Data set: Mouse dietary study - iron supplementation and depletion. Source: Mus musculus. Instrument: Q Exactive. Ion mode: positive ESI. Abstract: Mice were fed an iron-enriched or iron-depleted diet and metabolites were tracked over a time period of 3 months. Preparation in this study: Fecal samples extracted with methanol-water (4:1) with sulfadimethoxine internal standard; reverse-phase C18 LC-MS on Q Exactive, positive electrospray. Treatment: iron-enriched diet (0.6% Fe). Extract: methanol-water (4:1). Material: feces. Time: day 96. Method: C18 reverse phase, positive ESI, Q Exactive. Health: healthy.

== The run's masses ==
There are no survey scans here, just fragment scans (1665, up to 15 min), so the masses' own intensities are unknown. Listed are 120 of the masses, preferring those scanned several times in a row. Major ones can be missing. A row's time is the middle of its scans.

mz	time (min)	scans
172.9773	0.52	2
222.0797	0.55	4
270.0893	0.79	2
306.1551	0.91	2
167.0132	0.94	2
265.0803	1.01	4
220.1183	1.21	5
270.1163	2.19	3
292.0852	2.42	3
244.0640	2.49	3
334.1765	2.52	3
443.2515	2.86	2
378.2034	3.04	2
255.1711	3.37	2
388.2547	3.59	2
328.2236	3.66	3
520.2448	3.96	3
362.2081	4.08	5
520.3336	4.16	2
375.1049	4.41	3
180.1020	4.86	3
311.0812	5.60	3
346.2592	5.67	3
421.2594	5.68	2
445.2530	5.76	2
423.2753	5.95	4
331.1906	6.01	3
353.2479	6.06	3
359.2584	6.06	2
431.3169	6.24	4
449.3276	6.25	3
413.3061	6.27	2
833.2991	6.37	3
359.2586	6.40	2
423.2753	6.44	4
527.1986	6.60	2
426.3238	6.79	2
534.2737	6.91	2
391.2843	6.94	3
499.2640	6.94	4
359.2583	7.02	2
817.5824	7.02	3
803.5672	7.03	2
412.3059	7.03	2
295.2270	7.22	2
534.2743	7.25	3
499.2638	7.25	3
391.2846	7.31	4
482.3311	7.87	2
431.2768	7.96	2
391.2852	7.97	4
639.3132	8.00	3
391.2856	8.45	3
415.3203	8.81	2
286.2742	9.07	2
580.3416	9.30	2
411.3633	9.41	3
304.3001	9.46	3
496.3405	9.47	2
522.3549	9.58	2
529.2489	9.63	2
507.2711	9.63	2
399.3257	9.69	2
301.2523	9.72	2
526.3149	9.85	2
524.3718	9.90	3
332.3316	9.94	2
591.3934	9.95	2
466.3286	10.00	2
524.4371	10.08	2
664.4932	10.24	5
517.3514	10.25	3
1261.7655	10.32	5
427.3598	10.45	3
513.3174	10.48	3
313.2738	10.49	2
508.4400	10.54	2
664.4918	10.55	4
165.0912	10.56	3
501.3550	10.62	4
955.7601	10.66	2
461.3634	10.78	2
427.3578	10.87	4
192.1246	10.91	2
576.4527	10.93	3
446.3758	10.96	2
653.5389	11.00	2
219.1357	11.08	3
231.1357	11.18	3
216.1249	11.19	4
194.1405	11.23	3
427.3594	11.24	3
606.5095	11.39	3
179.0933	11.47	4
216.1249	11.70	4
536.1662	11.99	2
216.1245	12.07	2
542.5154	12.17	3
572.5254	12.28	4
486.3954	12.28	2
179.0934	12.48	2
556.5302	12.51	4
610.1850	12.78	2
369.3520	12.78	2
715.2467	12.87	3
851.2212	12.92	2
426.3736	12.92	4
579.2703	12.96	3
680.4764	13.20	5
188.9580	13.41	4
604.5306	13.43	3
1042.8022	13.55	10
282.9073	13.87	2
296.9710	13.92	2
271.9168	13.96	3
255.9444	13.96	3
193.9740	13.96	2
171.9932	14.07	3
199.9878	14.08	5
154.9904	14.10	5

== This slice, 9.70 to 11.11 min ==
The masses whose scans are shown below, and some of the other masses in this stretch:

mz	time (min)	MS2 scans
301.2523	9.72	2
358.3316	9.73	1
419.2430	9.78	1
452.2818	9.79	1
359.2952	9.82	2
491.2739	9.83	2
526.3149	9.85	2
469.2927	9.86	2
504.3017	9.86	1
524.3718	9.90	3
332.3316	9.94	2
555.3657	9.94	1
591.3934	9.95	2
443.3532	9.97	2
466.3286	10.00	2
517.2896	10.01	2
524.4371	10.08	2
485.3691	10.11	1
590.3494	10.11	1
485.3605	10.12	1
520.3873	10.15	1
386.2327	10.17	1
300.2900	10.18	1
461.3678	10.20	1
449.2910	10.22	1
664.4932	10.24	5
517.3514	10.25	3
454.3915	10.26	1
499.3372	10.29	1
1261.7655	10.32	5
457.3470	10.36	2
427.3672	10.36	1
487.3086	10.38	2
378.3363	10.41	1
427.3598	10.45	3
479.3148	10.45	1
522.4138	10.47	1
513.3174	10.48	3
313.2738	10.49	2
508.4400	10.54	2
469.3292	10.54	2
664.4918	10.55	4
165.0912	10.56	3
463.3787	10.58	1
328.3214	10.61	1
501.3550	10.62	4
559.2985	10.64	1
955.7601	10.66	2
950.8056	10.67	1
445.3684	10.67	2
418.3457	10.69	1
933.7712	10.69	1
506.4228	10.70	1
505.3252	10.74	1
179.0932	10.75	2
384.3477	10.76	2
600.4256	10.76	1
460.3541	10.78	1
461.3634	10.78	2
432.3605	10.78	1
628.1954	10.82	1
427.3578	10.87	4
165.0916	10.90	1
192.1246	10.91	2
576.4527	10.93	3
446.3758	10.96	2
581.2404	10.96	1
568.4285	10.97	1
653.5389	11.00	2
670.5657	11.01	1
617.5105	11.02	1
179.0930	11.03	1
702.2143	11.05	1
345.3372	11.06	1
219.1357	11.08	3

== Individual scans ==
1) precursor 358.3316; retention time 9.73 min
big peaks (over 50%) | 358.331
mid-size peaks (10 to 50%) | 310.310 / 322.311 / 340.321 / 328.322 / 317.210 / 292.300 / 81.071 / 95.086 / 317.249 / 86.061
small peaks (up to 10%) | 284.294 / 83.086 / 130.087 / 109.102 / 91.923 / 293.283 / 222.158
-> Fragment formulas: 340.321 C21H42NO2+, 322.311 C21H40NO+. The ion is C21H44NO3+.

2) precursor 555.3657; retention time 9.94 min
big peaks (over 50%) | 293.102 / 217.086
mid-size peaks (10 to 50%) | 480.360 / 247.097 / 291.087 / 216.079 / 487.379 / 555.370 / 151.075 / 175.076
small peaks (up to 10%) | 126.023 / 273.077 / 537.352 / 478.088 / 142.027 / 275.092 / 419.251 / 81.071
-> Formula candidates: C32H52NaO6+, score 0.38. By mass alone: 81.071 C6H9+.

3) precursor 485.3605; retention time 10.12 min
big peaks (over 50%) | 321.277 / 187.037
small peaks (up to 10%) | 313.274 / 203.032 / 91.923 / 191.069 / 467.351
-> Formula candidates: C29H50NaO4+, score 0.18.

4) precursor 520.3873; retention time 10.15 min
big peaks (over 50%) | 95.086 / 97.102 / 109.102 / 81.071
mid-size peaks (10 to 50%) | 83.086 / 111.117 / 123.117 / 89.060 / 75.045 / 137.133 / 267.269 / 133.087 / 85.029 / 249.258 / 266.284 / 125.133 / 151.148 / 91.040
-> Formula candidates: C27H54NO8+, score 0.28. By mass alone: 109.102 C8H13+, 97.102 C7H13+, 95.086 C7H11+, 83.086 C6H11+, 81.071 C6H9+.

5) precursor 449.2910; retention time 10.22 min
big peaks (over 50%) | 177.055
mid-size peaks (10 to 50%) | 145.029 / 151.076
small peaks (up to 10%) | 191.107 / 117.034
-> Fragment formulas: 177.055 C10H9O3+, 151.076 C9H11O2+, 145.029 C9H5O2+. Ion C26H41O6+, likely [M+H]+ of C26H40O6; structure open. Likely class: Cinnamic acids and derivatives.
Structure candidates for C26H40O6 [M+H]+, most likely first: 16-feruloyloxypalmitic acid, COc1cc(C=CC(=O)OCCCCCCCCCCCCCCCC(=O)O)ccc1O (0.46) | other (0.54)

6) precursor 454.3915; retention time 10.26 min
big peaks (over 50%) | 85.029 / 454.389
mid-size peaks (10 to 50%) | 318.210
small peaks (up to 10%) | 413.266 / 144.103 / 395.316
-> CAR 20:1, C27H51NO4, [M+H]+; acylcarnitine by its class-specific fragments. Double-bond position and branching are not determined.

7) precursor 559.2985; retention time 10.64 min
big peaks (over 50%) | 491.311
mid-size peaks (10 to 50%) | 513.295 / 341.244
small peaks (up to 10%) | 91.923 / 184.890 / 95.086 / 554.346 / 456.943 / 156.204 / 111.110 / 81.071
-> Formula candidates: C25H43N4O10+, score 0.10. Mass differences fit CH2O2 to 513.295. By mass alone: 95.086 C7H11+.

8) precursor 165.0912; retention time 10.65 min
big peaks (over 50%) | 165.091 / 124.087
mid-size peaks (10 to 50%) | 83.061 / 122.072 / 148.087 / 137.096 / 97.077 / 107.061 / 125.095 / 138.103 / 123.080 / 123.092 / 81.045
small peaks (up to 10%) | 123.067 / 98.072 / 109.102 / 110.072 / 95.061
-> The ion is C10H13O2+. This scan alone may not settle the call.

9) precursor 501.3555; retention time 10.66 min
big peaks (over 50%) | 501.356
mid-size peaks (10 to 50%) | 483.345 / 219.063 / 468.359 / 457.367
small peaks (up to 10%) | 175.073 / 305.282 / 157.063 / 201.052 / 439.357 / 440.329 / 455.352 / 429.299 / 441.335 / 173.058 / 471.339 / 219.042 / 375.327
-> Fragment formulas: 483.345 C29H48NaO4+, 219.063 C10H12NaO4+. Ion C29H50NaO5+, likely [M+Na]+ of C29H50O5; structure open.

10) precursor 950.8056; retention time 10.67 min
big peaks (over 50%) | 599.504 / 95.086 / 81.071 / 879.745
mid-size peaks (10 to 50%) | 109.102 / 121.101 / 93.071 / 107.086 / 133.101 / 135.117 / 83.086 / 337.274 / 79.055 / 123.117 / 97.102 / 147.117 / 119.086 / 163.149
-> Assigned product ions: 95.086 C7H11+, 81.071 C6H9+. Best ion formula, uncertain: C57H108NO9+.

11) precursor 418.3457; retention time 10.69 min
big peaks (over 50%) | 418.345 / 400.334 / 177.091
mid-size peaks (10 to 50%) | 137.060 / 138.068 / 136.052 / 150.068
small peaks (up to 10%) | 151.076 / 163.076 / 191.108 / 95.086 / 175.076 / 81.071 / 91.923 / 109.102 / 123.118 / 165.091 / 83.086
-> Formula candidates: C23H49NO3P+, score 0.09. By mass alone: 151.076 C9H11O2+, 109.102 C8H13+, 95.086 C7H11+, 81.071 C6H9+.

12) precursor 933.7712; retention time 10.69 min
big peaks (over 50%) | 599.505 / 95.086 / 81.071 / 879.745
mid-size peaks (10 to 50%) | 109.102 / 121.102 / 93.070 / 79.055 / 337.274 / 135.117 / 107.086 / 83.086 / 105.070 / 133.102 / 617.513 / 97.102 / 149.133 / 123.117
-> Peaks explained: 879.745 C57H99O6+, 599.505 C39H67O4+, 121.102 C9H13+, 109.102 C8H13+, 95.086 C7H11+, 81.071 C6H9+. Best ion formula, uncertain: C57H105O9+.

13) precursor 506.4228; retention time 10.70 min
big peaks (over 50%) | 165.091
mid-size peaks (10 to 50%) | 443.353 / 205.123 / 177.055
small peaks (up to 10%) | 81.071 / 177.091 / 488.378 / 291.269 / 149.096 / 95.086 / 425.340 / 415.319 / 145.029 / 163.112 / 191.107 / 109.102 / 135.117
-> Assigned product ions: 443.353 C29H47O3+, 165.091 C10H13O2+. Best ion formula, uncertain: C31H56NO4+.
Structure candidates for C31H52O4 [M+NH4]+, most likely first: CCOC(=O)C(C)CCCC(C)CCCC(C)CCCC1(C)CCc2c(C)c(O)c(C)c(C)c2O1 (in silico) (0.16) | other (0.84)

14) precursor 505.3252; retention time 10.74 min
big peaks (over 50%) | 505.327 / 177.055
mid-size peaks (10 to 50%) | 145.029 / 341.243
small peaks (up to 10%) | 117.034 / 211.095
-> Formula candidates: C26H46N2NaO6+, score 0.24.

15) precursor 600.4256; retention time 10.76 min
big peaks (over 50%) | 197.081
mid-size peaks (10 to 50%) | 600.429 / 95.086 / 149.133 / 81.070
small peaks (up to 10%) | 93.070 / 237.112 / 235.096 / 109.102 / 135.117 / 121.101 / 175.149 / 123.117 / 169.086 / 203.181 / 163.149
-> Peaks explained: 197.081 C10H13O4+, 149.133 C11H17+, 95.086 C7H11+. Best ion formula, uncertain: C36H58NO6+.

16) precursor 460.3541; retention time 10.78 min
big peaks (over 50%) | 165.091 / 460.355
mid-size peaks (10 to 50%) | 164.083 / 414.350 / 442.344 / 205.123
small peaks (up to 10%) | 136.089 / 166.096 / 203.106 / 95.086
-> Formula candidates: C27H46N3O3+, score 0.84; C25H51NO4P+, score 0.15. Top candidate: [M+H]+ of C27H45N3O3. Mass differences fit H2O to 442.344, CH2O2 to 414.350.

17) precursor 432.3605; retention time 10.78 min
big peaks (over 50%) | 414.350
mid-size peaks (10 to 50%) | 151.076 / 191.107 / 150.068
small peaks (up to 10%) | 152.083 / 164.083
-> Formula candidates: C26H46N3O2+, score 0.65. Top candidate: [M+H]+ of C26H45N3O2. Assuming C26H46N3O2+: peaks explained: 414.350 C26H44N3O+, 191.107 C12H15O2+, 151.076 C9H11O2+. Mass differences fit H2O to 414.350.

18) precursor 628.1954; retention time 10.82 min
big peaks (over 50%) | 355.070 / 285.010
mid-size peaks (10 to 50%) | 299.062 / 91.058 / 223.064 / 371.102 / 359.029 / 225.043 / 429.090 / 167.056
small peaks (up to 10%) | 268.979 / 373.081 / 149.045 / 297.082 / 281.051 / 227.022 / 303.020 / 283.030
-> Reads as siloxane background ion.

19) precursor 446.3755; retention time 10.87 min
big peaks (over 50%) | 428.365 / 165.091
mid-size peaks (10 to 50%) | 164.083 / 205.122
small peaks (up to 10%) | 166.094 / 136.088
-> Formula candidates: C27H48N3O2+, score 0.85. Top candidate: [M+H]+ of C27H47N3O2. Assuming C27H48N3O2+: fragment formulas: 428.365 C27H46N3O+, 205.122 C13H17O2+, 165.091 C10H13O2+. Mass differences fit H2O to 428.365.

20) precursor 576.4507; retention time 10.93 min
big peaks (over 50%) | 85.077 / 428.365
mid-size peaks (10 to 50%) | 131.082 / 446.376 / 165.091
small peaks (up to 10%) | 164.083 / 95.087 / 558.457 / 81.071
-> By mass alone: 131.082 C5H11N2O2+, 85.077 C4H9N2+.

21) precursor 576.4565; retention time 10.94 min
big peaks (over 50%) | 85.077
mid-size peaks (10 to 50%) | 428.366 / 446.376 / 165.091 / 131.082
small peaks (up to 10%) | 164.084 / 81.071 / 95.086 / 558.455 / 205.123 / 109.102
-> By mass alone: 131.082 C5H11N2O2+, 95.086 C7H11+, 85.077 C4H9N2+, 81.071 C6H9+.

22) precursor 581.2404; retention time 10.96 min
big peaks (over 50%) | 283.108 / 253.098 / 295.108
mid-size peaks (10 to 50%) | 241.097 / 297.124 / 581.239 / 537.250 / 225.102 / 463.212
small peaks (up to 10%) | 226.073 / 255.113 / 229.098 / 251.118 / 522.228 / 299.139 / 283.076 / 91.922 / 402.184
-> Fragment formulas: 283.108 C16H15N2O3+, 253.098 C15H13N2O2+. Best ion formula, uncertain: C33H33N4O6+.

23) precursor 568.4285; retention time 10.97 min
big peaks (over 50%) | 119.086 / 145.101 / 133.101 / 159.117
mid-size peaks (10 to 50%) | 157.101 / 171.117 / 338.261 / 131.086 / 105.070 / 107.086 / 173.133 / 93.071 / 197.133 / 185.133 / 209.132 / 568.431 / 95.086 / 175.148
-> Formula candidates: C36H59NO2P+, score 0.15. By mass alone: 159.117 C12H15+, 157.101 C12H13+, 145.101 C11H13+, 133.101 C10H13+, 119.086 C9H11+.

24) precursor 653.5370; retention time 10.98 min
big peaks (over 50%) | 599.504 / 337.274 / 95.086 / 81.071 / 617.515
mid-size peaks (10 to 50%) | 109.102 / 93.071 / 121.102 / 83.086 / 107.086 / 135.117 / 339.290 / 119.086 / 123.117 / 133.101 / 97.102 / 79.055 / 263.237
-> Assigned product ions: 599.504 C39H67O4+, 337.274 C21H37O3+, 95.086 C7H11+, 81.071 C6H9+. Best ion formula, uncertain: C39H73O7+.

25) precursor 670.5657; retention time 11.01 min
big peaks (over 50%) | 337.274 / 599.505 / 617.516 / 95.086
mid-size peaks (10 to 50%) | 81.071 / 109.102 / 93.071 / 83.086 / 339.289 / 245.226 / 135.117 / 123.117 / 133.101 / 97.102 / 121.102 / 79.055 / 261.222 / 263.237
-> Assigned product ions: 599.505 C39H67O4+, 337.274 C21H37O3+. Ion C39H76NO7+, likely [M+NH4]+ of C39H72O7; structure open.

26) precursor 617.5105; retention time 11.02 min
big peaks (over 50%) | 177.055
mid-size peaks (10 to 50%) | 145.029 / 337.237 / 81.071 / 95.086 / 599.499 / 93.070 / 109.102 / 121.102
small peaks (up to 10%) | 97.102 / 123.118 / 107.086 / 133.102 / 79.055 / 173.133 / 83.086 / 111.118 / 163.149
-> By mass alone: 121.102 C9H13+, 109.102 C8H13+, 95.086 C7H11+, 93.070 C7H9+, 81.071 C6H9+.

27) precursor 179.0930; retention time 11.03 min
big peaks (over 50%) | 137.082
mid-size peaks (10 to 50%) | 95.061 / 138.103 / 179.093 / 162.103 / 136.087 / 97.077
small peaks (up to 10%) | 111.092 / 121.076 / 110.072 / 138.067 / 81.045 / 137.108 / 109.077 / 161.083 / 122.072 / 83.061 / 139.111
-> Assigned product ions: 137.082 C6H9N4+, 95.061 C5H7N2+. Ion C8H11N4O+, likely [M+H]+ of C8H10N4O; structure open.

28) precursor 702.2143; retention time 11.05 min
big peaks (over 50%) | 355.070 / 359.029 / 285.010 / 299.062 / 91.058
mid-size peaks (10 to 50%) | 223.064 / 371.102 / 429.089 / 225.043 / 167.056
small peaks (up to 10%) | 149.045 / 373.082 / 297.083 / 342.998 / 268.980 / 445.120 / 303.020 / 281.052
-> Reads as siloxane background ion.

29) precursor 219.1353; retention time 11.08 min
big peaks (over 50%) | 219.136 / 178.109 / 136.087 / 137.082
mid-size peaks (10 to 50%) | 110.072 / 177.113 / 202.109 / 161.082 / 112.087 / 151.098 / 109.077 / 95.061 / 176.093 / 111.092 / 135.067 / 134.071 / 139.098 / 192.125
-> Fragments: 202.109 C10H12N5+, 178.109 C8H12N5+, 161.082 C8H9N4+, 137.082 C6H9N4+, 136.087 C7H10N3+, 110.072 C5H8N3+. Best ion formula, uncertain: C10H15N6+.

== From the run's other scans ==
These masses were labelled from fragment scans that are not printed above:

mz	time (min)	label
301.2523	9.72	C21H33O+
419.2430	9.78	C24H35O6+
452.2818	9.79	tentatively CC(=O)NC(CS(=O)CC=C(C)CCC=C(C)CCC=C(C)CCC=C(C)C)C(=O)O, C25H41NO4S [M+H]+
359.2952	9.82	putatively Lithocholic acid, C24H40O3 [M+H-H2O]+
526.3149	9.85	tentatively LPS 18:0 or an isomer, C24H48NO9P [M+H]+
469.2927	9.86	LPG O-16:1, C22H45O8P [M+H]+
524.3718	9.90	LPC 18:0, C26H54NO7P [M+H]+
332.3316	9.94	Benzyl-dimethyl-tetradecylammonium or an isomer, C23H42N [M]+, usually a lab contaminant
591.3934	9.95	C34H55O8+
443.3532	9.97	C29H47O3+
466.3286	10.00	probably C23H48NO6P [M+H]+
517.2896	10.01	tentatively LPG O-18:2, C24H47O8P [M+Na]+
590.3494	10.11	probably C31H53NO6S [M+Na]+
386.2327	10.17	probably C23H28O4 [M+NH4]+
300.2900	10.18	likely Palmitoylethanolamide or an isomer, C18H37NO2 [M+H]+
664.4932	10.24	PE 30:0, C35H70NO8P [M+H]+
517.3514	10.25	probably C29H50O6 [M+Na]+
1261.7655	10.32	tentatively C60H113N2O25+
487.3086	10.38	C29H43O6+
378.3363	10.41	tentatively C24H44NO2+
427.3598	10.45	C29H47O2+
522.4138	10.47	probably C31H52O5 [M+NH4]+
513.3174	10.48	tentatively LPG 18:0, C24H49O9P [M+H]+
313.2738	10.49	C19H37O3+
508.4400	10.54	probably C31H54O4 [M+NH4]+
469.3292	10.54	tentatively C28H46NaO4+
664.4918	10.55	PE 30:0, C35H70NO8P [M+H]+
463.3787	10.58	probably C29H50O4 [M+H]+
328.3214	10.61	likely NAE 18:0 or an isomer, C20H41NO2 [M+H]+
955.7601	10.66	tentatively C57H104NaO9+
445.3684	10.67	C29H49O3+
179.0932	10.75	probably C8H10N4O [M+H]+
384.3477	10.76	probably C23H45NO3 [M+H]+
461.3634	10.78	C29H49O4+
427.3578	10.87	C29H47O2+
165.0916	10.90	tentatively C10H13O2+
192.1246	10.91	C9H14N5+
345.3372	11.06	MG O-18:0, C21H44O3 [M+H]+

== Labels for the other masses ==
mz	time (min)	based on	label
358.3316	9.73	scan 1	C21H44NO3+
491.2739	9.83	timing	probably [M+Na]+ of the molecule that gives 469.2927 (LPG O-16:1)
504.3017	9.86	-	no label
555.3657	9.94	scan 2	no label
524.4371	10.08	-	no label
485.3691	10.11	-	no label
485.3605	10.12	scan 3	no label
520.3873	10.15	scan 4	no label
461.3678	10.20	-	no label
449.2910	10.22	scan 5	probably C26H40O6 [M+H]+
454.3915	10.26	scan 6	CAR 20:1, C27H51NO4 [M+H]+
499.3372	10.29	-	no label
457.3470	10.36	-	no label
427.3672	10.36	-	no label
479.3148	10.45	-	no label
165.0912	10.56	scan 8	probably C10H13O2+
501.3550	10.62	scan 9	probably C29H50O5 [M+Na]+
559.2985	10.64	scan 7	no label
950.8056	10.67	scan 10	tentatively C57H108NO9+
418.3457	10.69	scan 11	no label
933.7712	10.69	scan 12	tentatively C57H105O9+
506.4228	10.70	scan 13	tentatively C31H56NO4+
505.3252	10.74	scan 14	no label
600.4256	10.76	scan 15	tentatively C36H58NO6+
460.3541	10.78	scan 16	no label
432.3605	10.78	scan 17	no label
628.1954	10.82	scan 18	probably a siloxane background ion
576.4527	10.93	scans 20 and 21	no label
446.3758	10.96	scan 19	no label
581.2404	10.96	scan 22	tentatively C33H33N4O6+
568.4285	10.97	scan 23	no label
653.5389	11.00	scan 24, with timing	probably [M+H]+ of the molecule that gives 670.5657 (C39H72O7)
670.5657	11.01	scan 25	probably C39H72O7 [M+NH4]+
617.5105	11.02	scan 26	no label
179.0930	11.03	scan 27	probably C8H10N4O [M+H]+
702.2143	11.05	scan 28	probably a siloxane background ion
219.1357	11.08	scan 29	tentatively C10H15N6+

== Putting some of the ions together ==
- At 9.86 min, 2 masses probably come from one molecule, LPG O-16:1 (C22H45O8P): 469.2927 [M+H]+ and 491.2739 [M+Na]+.
- At 11.01 min, 2 masses probably come from one molecule, C39H72O7: 670.5657 [M+NH4]+ and 653.5389 [M+H]+.